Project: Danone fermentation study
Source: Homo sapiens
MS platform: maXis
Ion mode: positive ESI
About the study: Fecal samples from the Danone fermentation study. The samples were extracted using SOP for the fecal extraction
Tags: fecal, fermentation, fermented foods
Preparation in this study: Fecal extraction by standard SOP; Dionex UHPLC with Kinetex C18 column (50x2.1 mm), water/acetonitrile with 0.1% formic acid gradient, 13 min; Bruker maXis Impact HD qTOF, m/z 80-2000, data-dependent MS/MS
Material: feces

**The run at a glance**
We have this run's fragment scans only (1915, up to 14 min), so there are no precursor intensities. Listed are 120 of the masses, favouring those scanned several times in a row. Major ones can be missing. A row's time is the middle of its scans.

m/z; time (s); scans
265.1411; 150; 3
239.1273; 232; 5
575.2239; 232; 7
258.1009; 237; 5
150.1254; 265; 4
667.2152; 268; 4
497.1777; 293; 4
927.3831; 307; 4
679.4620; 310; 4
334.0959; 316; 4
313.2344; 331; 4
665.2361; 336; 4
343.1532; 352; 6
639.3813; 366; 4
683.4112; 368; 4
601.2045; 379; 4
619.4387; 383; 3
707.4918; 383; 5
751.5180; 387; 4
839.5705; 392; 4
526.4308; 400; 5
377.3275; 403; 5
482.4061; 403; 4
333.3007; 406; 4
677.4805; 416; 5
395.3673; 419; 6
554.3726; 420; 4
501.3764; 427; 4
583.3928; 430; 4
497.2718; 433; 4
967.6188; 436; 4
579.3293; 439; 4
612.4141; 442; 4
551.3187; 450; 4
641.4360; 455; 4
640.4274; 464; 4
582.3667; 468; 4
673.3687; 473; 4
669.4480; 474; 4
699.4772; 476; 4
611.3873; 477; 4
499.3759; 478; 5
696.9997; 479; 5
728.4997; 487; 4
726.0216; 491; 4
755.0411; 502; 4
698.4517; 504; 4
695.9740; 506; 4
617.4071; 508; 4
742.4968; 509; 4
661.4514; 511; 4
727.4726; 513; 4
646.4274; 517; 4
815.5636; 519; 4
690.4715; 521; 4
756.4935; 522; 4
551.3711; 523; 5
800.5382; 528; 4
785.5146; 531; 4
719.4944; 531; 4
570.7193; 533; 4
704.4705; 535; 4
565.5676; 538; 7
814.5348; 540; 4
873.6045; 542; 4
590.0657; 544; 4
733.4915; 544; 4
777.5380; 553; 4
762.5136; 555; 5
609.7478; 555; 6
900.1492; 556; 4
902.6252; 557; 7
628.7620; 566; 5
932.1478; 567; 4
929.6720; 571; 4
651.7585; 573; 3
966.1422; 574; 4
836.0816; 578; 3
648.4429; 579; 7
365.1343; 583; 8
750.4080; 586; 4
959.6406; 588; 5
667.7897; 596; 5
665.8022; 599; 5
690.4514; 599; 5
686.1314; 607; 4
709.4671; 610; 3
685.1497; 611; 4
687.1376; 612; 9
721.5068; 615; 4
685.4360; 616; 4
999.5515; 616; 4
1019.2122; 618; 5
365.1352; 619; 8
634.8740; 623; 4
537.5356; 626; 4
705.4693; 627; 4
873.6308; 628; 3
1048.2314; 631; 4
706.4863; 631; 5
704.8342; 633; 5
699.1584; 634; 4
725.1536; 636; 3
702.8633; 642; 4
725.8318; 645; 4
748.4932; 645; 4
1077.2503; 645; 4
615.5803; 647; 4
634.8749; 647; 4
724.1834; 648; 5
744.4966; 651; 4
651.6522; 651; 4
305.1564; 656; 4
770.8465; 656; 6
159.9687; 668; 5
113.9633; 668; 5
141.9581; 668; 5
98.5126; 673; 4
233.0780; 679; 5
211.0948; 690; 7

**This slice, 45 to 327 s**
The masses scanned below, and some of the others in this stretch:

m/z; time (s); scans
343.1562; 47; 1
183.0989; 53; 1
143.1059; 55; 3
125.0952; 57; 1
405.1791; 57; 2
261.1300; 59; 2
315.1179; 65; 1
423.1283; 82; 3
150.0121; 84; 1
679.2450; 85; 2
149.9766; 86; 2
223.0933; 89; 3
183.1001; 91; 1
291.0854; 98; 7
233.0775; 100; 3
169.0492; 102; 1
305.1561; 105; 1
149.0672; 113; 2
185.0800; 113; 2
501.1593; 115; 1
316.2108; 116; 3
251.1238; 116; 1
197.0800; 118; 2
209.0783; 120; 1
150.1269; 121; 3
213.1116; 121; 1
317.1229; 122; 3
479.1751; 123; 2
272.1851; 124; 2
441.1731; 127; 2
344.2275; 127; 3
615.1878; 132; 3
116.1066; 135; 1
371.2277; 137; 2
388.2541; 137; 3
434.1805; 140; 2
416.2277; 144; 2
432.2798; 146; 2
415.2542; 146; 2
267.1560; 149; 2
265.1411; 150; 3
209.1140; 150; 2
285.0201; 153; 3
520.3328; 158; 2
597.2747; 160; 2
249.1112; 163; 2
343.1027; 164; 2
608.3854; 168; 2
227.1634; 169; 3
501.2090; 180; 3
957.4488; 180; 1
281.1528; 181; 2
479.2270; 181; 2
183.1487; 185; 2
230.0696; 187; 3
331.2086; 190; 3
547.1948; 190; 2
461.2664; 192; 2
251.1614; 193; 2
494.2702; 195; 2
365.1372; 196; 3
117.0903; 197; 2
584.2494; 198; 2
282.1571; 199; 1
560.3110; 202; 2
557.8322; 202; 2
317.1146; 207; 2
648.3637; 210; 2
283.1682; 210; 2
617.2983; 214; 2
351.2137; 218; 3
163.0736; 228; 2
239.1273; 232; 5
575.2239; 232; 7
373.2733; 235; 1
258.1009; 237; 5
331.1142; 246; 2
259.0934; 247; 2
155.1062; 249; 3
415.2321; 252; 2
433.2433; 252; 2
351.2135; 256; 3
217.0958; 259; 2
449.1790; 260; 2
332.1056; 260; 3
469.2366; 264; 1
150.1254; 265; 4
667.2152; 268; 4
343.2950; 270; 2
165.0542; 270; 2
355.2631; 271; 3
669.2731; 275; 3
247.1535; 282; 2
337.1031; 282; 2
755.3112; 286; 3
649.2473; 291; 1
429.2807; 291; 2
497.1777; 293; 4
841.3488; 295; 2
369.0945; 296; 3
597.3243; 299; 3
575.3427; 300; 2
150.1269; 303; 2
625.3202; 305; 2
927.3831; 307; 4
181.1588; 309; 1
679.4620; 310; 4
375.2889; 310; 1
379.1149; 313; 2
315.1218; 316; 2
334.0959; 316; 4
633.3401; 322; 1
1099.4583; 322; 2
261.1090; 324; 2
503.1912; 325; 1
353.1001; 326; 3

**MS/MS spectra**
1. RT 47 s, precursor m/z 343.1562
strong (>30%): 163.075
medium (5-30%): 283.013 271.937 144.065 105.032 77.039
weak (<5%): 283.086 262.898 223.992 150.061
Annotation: [M+H]+ of C20H22O5; best candidate, uncertain: Di(propylene glycol) dibenzoate, CC(COCC(C)OC(=O)c1ccccc1)OC(=O)c1ccccc1. This scan alone may not settle the call.
Ranked candidates for C20H22O5 [M+H]+:
- Di(propylene glycol) dibenzoate, CC(COCC(C)OC(=O)c1ccccc1)OC(=O)c1ccccc1 (0.52)
- 2-(2-benzoyloxypropoxy)propyl benzoate, CC(COC(=O)c1ccccc1)OCC(C)OC(=O)c1ccccc1 (0.09)
- 3-(3-benzoyloxypropoxy)propyl benzoate, O=C(OCCCOCCCOC(=O)c1ccccc1)c1ccccc1 (0.08)
- 2-(1-benzoyloxypropan-2-yloxy)propyl benzoate, CC(COC(=O)c1ccccc1)OC(C)COC(=O)c1ccccc1 (0.07)
- other (0.24)
Peak assignments:
- 77.039: C6H5+
- 163.075: C10H11O2+ (C10H12O3 lost)

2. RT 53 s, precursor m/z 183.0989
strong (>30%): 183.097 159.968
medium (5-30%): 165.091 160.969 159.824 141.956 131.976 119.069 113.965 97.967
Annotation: Likely inorganic or metal-containing ion.

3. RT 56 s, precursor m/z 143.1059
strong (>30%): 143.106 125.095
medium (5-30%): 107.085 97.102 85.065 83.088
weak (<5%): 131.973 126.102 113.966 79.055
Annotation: Likely formula C8H14O2 ([M+H]+, ion C8H15O2+). This scan alone may not settle the call.
Ranked candidates for C8H14O2 [M+H]+:
- gamma-Octanolactone, CCCCC1CCC(=O)O1 (0.09)
- 3,6-Octanedione, CCC(=O)CCC(=O)CC (0.04)
- 6-methylheptane-2,5-dione, CC(=O)CCC(=O)C(C)C (0.03)
- 3-methylheptane-2,6-dione, CC(=O)CCC(C)C(C)=O (0.03)
- 2,5-Octanedione, CCCC(=O)CCC(C)=O (0.03)
- other (0.78)
Peak assignments:
- 79.055: C6H7+
- 85.065: C5H9O+ (C3H6O lost)
- 107.085: C8H11+ (2 H2O lost)
- 125.095: C8H13O+ (H2O lost)
- 143.106: C8H15O2+ (precursor)

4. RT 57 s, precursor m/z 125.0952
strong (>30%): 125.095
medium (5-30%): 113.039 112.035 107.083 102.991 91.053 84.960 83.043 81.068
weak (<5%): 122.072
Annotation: Composition C8H13O+; not identified further. This scan alone may not settle the call.

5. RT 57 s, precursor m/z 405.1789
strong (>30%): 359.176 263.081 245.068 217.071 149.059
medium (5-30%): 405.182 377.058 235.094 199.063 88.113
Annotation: Tentative composition C24H25N2O4+. This scan alone may not settle the call.
Peak assignments:
- 88.113: C5H14N+
- 149.059: C9H9O2+
- 199.063: C12H9NO2+•
- 245.068: C13H11NO4+•
- 263.081: C16H11N2O2+ (C8H14O2 lost)
- 359.176: C23H23N2O2+ (CH2O2 lost)
- 405.182: C24H25N2O4+ (precursor)

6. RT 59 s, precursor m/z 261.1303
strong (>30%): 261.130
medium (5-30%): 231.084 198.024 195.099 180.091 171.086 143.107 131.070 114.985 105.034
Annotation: Tentative composition C10H22NaO6+. This ion alone may not settle the call.

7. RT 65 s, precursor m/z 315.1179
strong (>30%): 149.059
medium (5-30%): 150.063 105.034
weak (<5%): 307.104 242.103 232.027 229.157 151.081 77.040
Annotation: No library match. Formula candidates: C13H19N2O7+, score 0.29.

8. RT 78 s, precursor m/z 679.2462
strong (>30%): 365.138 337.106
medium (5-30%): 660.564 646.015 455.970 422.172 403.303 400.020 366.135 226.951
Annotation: Tentative composition C35H35N8O5S+. This scan alone may not settle the call.
Ranked candidates for C35H34N8O5S [M+H]+:
- [C-]#[N+]C(=Cc1cc2c(s1)-c1ccc(N(C)CCOC(=O)NCc3ccc(COc4nc(N)nc5nc[nH]c45)cc3)cc1C2(C)C)C(=O)OC (0.20)
- COC(=O)C(C#N)=Cc1cc2c(s1)-c1ccc(N(C)CCOC(=O)NCc3ccc(COc4nc(N)nc5nc[nH]c45)cc3)cc1C2(C)C (0.09)
- other (0.71)

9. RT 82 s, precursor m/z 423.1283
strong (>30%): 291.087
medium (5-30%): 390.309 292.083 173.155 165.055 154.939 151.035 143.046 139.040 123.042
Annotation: Likely Oc1ccc(C2Oc3cc(OC4OCC(O)C(O)C4O)cc(O)c3CC2O)cc1O or a close isomer (C20H22O10, [M+H]+). Class: Flavonoids.
Ranked candidates for C20H22O10 [M+H]+:
- Oc1ccc(C2Oc3cc(OC4OCC(O)C(O)C4O)cc(O)c3CC2O)cc1O (0.15)
- OCC1OC(Oc2cc(O)c3c(c2)OC(c2ccc(O)c(O)c2)C(O)C3)C(O)C1O (0.14)
- OCC1OC(OC2Cc3c(O)cc(O)cc3OC2c2ccc(O)c(O)c2)C(O)C1O (0.05)
- Oc1cc(O)c2c(c1)OC(c1ccc(O)c(O)c1)C(OC1OCC(O)C(O)C1O)C2 (0.03)
- other (0.63)
Peak assignments:
- 165.055: C9H9O3+
- 291.087: C15H15O6+ (C5H8O4 lost)

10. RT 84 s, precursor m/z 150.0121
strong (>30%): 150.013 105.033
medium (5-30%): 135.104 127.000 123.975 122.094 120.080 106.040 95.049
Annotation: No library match. No formula scored well.

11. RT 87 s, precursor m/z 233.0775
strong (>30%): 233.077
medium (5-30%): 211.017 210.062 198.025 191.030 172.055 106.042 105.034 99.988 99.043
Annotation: Tentative composition C11H14NaO4+. This ion alone may not settle the call.

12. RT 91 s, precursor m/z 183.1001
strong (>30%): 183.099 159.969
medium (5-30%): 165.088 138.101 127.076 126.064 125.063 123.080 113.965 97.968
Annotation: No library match. No formula scored well. Precursor loses C2H4O2 to 123.080. By mass alone: 127.076 C7H11O2+.

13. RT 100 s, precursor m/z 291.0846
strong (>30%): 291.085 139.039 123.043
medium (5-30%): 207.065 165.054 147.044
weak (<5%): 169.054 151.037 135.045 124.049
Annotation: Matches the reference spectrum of epicatechin. Formula C15H14O6, ion [M+H]+, structure Oc1cc(O)c2c(c1)OC(c1ccc(O)c(O)c1)C(O)C2. Ambiguous: 3`,4,4`,5,7-Pentahydroxyflavan (Oc1cc(O)c2c(c1)OC(c1ccc(O)c(O)c1)CC2O) fits too. Class: Phenylpropanoids and polyketides > Flavonoids.
Peak assignments:
- 123.043: C7H7O2+ (C8H8O4 lost)
- 139.039: C7H7O3+ (C8H8O3 lost)
- 147.044: C9H7O2+ (C6H8O4 lost)
- 165.054: C9H9O3+ (C6H6O3 lost)
- 207.065: C11H11O4+ (C4H4O2 lost)
- 291.085: C15H15O6+ (precursor)

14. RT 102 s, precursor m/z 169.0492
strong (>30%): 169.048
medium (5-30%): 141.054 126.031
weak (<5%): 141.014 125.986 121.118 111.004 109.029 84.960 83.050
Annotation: Tentatively 2,6-Dimethoxyquinone, COC1=CC(=O)C=C(OC)C1=O or a related isomer (C8H8O4, [M+H]+).
Ranked candidates for C8H8O4 [M+H]+:
- 2,6-Dimethoxyquinone, COC1=CC(=O)C=C(OC)C1=O (0.39)
- 3-methoxy-6-methylcyclohex-5-ene-1,2,4-trione, COC1C(=O)C=C(C)C(=O)C1=O (0.08)
- 2-hydroxy-5-methoxy-3-methylcyclohexa-2,5-diene-1,4-dione, COC1=CC(=O)C(O)=C(C)C1=O (0.05)
- other (0.48)
Peak assignments:
- 83.050: C5H7O+ (C3H2O3 lost)
- 126.031: C6H6O3+•
- 141.054: C7H9O3+ (CO lost)
- 169.048: C8H9O4+ (precursor)

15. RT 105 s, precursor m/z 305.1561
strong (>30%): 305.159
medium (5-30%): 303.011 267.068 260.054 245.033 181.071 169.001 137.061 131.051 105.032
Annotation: Composition C12H26NaO7+; not identified further. This ion alone may not settle the call.

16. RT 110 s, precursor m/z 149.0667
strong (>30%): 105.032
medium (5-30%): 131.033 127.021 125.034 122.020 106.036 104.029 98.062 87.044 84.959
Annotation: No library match. No formula scored well. By mass alone: 87.044 C4H7O2+.

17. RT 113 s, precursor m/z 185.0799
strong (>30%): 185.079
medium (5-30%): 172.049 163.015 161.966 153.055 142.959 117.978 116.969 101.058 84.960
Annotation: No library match. No formula scored well. Precursor loses CH4O to 153.055. By mass alone: 153.055 C8H9O3+.

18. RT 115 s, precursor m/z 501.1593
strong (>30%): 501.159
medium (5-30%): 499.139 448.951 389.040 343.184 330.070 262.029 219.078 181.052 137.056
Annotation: Tentative composition C20H30NaO13+. This scan alone may not settle the call.

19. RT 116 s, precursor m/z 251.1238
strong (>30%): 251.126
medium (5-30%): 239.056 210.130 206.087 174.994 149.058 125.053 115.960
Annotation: Tentative composition C12H20NaO4+. This scan alone may not settle the call.

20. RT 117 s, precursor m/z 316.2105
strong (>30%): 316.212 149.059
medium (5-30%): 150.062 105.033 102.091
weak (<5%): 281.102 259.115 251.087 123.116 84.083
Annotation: Likely formula C16H29NO5 ([M+H]+, ion C16H30NO5+). This scan alone may not settle the call.
Ranked candidates for C16H29NO5 [M+H]+:
- COC(=O)CCC(=O)OCCN1C(C)(C)CC(O)CC1(C)C (0.15)
- COC(=O)CCC(=O)OC1CC(C)(C)N(CCO)C(C)(C)C1 (in silico) (0.04)
- other (0.81)
Peak assignments:
- 102.091: C5H12NO+
- 105.033: C7H5O+
- 149.059: C9H9O2+
- 316.212: C16H30NO5+ (precursor)

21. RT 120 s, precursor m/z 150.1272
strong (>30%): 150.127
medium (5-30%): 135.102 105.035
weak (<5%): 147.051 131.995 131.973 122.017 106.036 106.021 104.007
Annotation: Tentative composition C10H16N+. This scan alone may not settle the call.

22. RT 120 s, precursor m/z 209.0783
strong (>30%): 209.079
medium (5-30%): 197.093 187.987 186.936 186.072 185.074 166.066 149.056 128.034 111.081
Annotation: Tentative composition C9H14NaO4+. This scan alone may not settle the call.

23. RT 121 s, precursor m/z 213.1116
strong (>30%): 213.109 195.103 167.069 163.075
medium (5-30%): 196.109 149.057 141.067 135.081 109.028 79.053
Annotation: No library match. No formula scored well. Precursor loses C2H6O to 167.069. By mass alone: 135.081 C9H11O+.

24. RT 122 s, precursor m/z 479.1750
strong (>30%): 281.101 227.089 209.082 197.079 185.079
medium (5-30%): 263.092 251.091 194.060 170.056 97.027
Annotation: Composition C20H31O13+; not identified further. This scan alone may not settle the call.

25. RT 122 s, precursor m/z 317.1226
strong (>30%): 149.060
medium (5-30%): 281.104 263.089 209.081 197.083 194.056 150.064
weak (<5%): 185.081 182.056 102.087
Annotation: Likely formula C14H20O8 ([M+H]+, ion C14H21O8+). This scan alone may not settle the call.
Peak assignments:
- 149.060: C9H9O2+ (C5H12O6 lost)
- 185.081: C9H13O4+ (C5H8O4 lost)
- 209.081: C11H13O4+ (C3H8O4 lost)

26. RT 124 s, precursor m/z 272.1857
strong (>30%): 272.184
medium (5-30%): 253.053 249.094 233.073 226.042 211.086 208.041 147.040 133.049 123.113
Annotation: Tentative composition C14H26NO4+. This scan alone may not settle the call.

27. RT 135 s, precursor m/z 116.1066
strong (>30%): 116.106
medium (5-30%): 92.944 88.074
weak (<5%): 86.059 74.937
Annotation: Composition C6H14NO+; not identified further.

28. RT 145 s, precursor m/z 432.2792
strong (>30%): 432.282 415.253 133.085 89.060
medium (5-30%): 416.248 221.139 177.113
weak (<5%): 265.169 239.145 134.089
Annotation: Composition C18H42NO10+; not identified further. Class: Organooxygen compounds.
Peak assignments:
- 89.060: C4H9O2+
- 133.085: C6H13O3+
- 221.139: C10H21O5+
- 415.253: C18H39O10+ (NH3 lost)
- 416.248: C17H38NO10+ (CH4 lost)
- 432.282: C18H42NO10+ (precursor)

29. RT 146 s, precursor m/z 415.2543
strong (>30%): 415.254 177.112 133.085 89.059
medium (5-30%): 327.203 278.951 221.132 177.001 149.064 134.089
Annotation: Likely Nonaethylene glycol, OCCOCCOCCOCCOCCOCCOCCOCCOCCO (C18H38O10, [M+H]+). Class: Organooxygen compounds.
Ranked candidates for C18H38O10 [M+H]+:
- Nonaethylene glycol, OCCOCCOCCOCCOCCOCCOCCOCCOCCO (0.82)
- OCCOCCOCCOCC(COCCO)COCCOCCOCCO (0.05)
- other (0.13)
Peak assignments:
- 89.059: C4H9O2+ (*CCOCCO)
- 133.085: C6H13O3+ (*CCOCCOCCO)
- 177.112: C8H17O4+ (*CCOCCOCCOCCO)
- 221.132: C17H17+
- 327.203: C14H31O8+ (*OCCOCCOCCOCCOCCOCCOCCO)
- 415.254: C18H39O10+ (precursor)

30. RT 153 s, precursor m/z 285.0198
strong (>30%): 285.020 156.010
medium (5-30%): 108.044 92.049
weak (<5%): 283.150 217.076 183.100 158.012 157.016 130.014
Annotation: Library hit: Sulfachloropyridazine; C10H9ClN4O2S; [M+H]+; Nc1ccc(S(=O)(=O)Nc2ccc(Cl)nn2)cc1. The spectrum does not separate it from Sulfaclozine (Nc1ccc(S(=O)(=O)Nc2cncc(Cl)n2)cc1). Class: Benzenoids / Benzene and substituted derivatives.
Peak assignments:
- 92.049: C6H6N+ (C4H4ClN3O2S lost)
- 108.044: C6H6NO+ (C4H4ClN3OS lost)
- 156.010: C4H4N4OS+•
- 285.020: C10H10ClN4O2S+ (precursor)

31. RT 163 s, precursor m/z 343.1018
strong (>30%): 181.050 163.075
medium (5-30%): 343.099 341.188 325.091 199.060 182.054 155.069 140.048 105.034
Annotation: Composition C15H19O9+; not identified further.
Peak assignments:
- 105.034: C7H5O+
- 163.075: C10H11O2+ (C5H8O7 lost)
- 181.050: C9H9O4+ (C6H10O5 lost)
- 199.060: C9H11O5+ (C6H8O4 lost)
- 325.091: C15H17O8+ (H2O lost)
- 343.099: C15H19O9+ (precursor)

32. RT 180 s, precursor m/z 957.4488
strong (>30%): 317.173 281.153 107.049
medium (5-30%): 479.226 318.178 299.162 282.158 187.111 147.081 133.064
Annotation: Composition C50H69O18+; not identified further.
Peak assignments:
- 107.049: C7H7O+
- 133.064: C9H9O+
- 147.081: C10H11O+
- 187.111: C13H15O+
- 281.153: C19H21O2+
- 299.162: C19H23O3+
- 317.173: C19H25O4+
- 479.226: C25H35O9+

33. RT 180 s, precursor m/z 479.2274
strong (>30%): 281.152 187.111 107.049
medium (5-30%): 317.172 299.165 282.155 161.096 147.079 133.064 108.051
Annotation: Tentatively OCC1OC(OC(CCc2ccc(O)cc2)CC(O)CCc2ccc(O)cc2)C(O)C(O)C1O or a related isomer (C25H34O9, [M+H]+). Class: Diarylheptanoids.
Ranked candidates for C25H34O9 [M+H]+:
- OCC1OC(OC(CCc2ccc(O)cc2)CC(O)CCc2ccc(O)cc2)C(O)C(O)C1O (0.32)
- OCC1OC(OC(CCc2ccc(O)cc2)C(O)CCCc2ccc(O)cc2)C(O)C(O)C1O (0.04)
- other (0.64)
Peak assignments:
- 107.049: C7H7O+
- 133.064: C9H9O+
- 161.096: C11H13O+
- 187.111: C13H15O+
- 281.152: C19H21O2+ (C6H14O7 lost)
- 299.165: C19H23O3+ (C6H12O6 lost)

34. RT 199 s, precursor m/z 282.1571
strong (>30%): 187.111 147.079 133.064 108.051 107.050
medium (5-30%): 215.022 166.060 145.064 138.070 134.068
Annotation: Tentative composition C19H21O2+. The selected precursor is its M+1 isotope peak.

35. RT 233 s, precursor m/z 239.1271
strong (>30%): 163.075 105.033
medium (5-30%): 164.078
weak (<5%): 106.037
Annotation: Likely formula C13H18O4 ([M+H]+, ion C13H19O4+). Class: Benzene and substituted derivatives.
Peak assignments:
- 105.033: C7H5O+ (C6H14O3 lost)
- 163.075: C10H11O2+ (C3H8O2 lost)

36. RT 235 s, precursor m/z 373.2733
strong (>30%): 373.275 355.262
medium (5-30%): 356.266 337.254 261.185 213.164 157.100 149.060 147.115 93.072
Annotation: Composition C24H37O3+; not identified further. Class: Steroids and steroid derivatives.
Peak assignments:
- 149.060: C9H9O2+
- 213.164: C16H21+ (C8H16O3 lost)
- 261.185: C17H25O2+ (C7H12O lost)
- 337.254: C24H33O+ (2 H2O lost)
- 355.262: C24H35O2+ (H2O lost)
- 373.275: C24H37O3+ (precursor)

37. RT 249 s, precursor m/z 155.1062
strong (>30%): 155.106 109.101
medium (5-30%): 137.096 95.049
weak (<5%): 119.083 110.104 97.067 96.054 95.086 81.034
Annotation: Likely formula C9H14O2 ([M+H]+, ion C9H15O2+).
Ranked candidates for C9H14O2 [M+H]+:
- 2-nonen-4-olide, CCCCCC1C=CC(=O)O1 (0.43)
- 2-butan-2-yl-2,3-dihydropyran-6-one, CCC(C)C1CC=CC(=O)O1 (0.05)
- 2-butyl-3-methyl-2H-furan-5-one, CCCCC1OC(=O)C=C1C (0.03)
- other (0.49)
Peak assignments:
- 95.049: C6H7O+ (C3H8O lost)
- 109.101: C8H13+ (CH2O2 lost)
- 137.096: C9H13O+ (H2O lost)
- 155.106: C9H15O2+ (precursor)

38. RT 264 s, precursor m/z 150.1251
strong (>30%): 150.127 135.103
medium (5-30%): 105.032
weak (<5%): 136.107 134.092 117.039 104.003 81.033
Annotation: Composition C10H16N+; not identified further.
Peak assignments:
- 135.103: C9H13N+•
- 150.127: C10H16N+ (precursor)

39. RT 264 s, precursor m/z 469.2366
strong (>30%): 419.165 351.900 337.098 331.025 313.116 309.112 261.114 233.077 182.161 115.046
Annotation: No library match. No formula scored well.

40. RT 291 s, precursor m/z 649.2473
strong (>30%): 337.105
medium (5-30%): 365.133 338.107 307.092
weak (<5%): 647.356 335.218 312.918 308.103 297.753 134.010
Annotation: Tentative composition C36H38N2NaO8+. This scan alone may not settle the call.

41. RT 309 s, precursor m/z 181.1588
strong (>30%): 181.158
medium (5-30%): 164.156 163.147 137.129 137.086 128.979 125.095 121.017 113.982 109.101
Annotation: Composition C12H21O+; not identified further.
Ranked candidates for C12H20O [M+H]+:
- 5-ethyl-2,3,4,5-tetramethylcyclohex-2-en-1-one, CCC1(C)CC(=O)C(C)=C(C)C1C (0.14)
- 5-ethyl-3,4,5,6-tetramethylcyclohex-2-en-1-one, CCC1(C)C(C)C(=O)C=C(C)C1C (0.07)
- 2,6,6-trimethyl-1-oxaspiro[4.5]dec-9-ene, CC1CCC2(C=CCCC2(C)C)O1 (0.05)
- 2,3-diethyl-4,4-dimethylcyclohex-2-en-1-one, CCC1=C(CC)C(C)(C)CCC1=O (0.04)
- other (0.70)
Peak assignments:
- 109.101: C8H13+ (C4H8O lost)
- 125.095: C8H13O+ (C4H8 lost)
- 163.147: C12H19+ (H2O lost)
- 181.158: C12H21O+ (precursor)

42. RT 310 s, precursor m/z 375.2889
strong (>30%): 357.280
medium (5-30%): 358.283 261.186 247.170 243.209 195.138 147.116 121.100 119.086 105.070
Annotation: Composition C24H39O3+; not identified further. Class: Steroids and steroid derivatives.
Peak assignments:
- 105.070: C8H9+
- 119.086: C9H11+
- 147.116: C11H15+
- 195.138: C12H19O2+ (C12H20O lost)
- 247.170: C16H23O2+ (C8H16O lost)
- 261.186: C17H25O2+ (C7H14O lost)
- 357.280: C24H37O2+ (H2O lost)

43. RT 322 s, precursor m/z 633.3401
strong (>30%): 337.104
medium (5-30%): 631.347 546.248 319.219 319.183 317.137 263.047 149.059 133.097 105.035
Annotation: Tentative composition C36H50NaO8+.
Peak assignments:
- 149.059: C9H9O2+
- 337.104: C18H18NaO5+

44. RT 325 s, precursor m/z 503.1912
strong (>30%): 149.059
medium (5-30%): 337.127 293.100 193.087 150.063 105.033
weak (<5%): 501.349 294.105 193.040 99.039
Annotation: Likely formula C26H30O10 ([M+H]+, ion C26H31O10+). Class: Benzene and substituted derivatives.
Ranked candidates for C26H30O10 [M+H]+:
- O=C(CCC(=O)OCCOCCOC(=O)c1ccccc1)OCCOCCOC(=O)c1ccccc1 (in silico) (0.22)
- other (0.78)
Peak assignments:
- 105.033: C7H5O+
- 149.059: C9H9O2+
- 293.100: C15H17O6+
- 337.127: C17H21O7+ (C9H10O3 lost)

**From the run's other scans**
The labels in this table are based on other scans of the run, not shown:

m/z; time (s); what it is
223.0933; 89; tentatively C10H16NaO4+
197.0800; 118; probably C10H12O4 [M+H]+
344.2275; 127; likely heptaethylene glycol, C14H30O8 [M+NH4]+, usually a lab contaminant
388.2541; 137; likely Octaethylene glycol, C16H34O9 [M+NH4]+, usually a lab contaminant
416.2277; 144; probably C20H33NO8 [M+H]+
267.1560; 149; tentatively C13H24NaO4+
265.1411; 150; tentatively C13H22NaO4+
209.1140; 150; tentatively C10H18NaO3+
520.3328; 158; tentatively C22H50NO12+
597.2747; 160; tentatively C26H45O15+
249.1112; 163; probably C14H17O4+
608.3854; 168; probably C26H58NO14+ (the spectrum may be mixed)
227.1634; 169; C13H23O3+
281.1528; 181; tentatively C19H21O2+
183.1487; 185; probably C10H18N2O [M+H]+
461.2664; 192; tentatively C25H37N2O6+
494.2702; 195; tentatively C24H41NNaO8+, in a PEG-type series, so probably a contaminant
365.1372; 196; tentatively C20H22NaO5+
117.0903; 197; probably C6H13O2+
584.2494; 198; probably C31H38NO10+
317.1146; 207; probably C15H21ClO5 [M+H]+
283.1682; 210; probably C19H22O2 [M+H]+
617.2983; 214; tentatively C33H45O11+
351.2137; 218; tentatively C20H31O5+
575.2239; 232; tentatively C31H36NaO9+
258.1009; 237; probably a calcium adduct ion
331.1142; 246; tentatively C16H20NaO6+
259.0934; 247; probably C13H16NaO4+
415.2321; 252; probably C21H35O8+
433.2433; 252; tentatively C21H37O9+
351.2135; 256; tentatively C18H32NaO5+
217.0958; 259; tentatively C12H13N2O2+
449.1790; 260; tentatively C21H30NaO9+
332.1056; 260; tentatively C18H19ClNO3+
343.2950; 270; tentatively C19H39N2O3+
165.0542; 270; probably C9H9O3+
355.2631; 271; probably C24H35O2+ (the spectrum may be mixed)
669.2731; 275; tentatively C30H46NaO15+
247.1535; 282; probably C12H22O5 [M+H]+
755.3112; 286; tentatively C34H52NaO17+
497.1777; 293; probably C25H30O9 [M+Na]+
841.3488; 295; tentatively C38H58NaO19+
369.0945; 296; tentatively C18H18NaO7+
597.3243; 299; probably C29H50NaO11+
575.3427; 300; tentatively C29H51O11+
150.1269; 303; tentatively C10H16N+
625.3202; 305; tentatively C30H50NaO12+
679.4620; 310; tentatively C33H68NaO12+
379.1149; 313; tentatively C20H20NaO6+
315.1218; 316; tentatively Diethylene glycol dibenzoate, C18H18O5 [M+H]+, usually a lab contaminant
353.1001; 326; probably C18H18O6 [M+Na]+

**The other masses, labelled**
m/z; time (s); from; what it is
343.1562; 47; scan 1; tentatively Di(propylene glycol) dibenzoate, C20H22O5 [M+H]+, usually a lab contaminant
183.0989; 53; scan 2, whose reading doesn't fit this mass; unknown
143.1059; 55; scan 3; probably C8H14O2 [M+H]+
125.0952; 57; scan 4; probably C8H13O+
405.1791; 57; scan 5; tentatively C24H25N2O4+
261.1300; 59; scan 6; tentatively C10H22NaO6+
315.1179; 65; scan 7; unknown
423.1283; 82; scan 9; likely Oc1ccc(C2Oc3cc(OC4OCC(O)C(O)C4O)cc(O)c3CC2O)cc1O or an isomer, C20H22O10 [M+H]+
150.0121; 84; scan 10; unknown
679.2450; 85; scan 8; tentatively C35H35N8O5S+
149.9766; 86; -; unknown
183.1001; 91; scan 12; unknown
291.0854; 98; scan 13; putatively epicatechin or an isomer, C15H14O6 [M+H]+
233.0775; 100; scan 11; tentatively C11H14NaO4+
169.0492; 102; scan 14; tentatively 2,6-Dimethoxyquinone or an isomer, C8H8O4 [M+H]+
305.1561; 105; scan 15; probably C12H26NaO7+
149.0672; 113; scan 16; unknown
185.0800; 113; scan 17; unknown
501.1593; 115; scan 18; tentatively C20H30NaO13+
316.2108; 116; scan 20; probably C16H29NO5 [M+H]+
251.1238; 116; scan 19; tentatively C12H20NaO4+
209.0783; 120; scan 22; tentatively C9H14NaO4+
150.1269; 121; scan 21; tentatively C10H16N+
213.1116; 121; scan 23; unknown
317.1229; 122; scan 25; probably C14H20O8 [M+H]+
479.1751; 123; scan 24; probably C20H31O13+
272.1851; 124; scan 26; tentatively C14H26NO4+
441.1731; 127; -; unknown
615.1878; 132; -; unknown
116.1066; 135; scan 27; probably C6H14NO+
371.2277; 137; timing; probably [M+H]+ of the molecule that gives 388.2541 (likely Octaethylene glycol), usually a lab contaminant
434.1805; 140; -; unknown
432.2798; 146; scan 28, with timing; probably [M+NH4]+ of the molecule that gives 415.2542 (likely Nonaethylene glycol), usually a lab contaminant
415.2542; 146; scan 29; likely Nonaethylene glycol, C18H38O10 [M+H]+, usually a lab contaminant
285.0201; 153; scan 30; putatively Sulfachloropyridazine or an isomer, C10H9ClN4O2S [M+H]+, often an added standard
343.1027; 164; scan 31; C15H19O9+
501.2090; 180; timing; probably [M+Na]+ of the molecule that gives 479.2270 (C25H34O9)
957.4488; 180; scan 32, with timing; probably [2M+H]+ of the molecule that gives 479.2270 (C25H34O9)
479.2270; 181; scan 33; tentatively OCC1OC(OC(CCc2ccc(O)cc2)CC(O)CCc2ccc(O)cc2)C(O)C(O)C1O or an isomer, C25H34O9 [M+H]+
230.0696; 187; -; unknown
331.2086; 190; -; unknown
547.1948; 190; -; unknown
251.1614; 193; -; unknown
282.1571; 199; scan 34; perhaps an isotope peak of C19H21O2+
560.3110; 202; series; probably a PEG-type polymer or detergent, one of a series 44.026 Da apart in neutral mass
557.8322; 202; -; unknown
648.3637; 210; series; probably a PEG-type polymer or detergent, one of a series 44.026 Da apart in neutral mass
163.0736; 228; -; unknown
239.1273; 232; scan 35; probably C13H18O4 [M+H]+
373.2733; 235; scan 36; C24H37O3+
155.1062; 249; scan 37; probably C9H14O2 [M+H]+
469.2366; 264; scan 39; unknown
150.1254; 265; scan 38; C10H16N+
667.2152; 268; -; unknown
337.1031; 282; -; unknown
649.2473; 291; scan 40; tentatively C36H38N2NaO8+
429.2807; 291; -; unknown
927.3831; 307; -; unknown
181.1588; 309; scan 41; C12H21O+
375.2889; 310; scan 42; C24H39O3+
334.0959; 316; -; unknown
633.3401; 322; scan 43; tentatively C36H50NaO8+
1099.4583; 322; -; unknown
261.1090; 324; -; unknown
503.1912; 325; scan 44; probably C26H30O10 [M+H]+

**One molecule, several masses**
- At 137 s, 2 masses probably come from one molecule, likely Octaethylene glycol (C16H34O9), usually a lab contaminant: 388.2541 [M+NH4]+ and 371.2277 [M+H]+.
- At 146 s, 2 masses probably come from one molecule, likely Nonaethylene glycol (C18H38O10), usually a lab contaminant: 415.2542 [M+H]+ and 432.2798 [M+NH4]+.
- At 181 s, 3 masses probably come from one molecule, tentatively OCC1OC(OC(CCc2ccc(O)cc2)CC(O)CCc2ccc(O)cc2)C(O)C(O)C1O or an isomer (C25H34O9): 479.2270 [M+H]+, 501.2090 [M+Na]+ and 957.4488 [2M+H]+.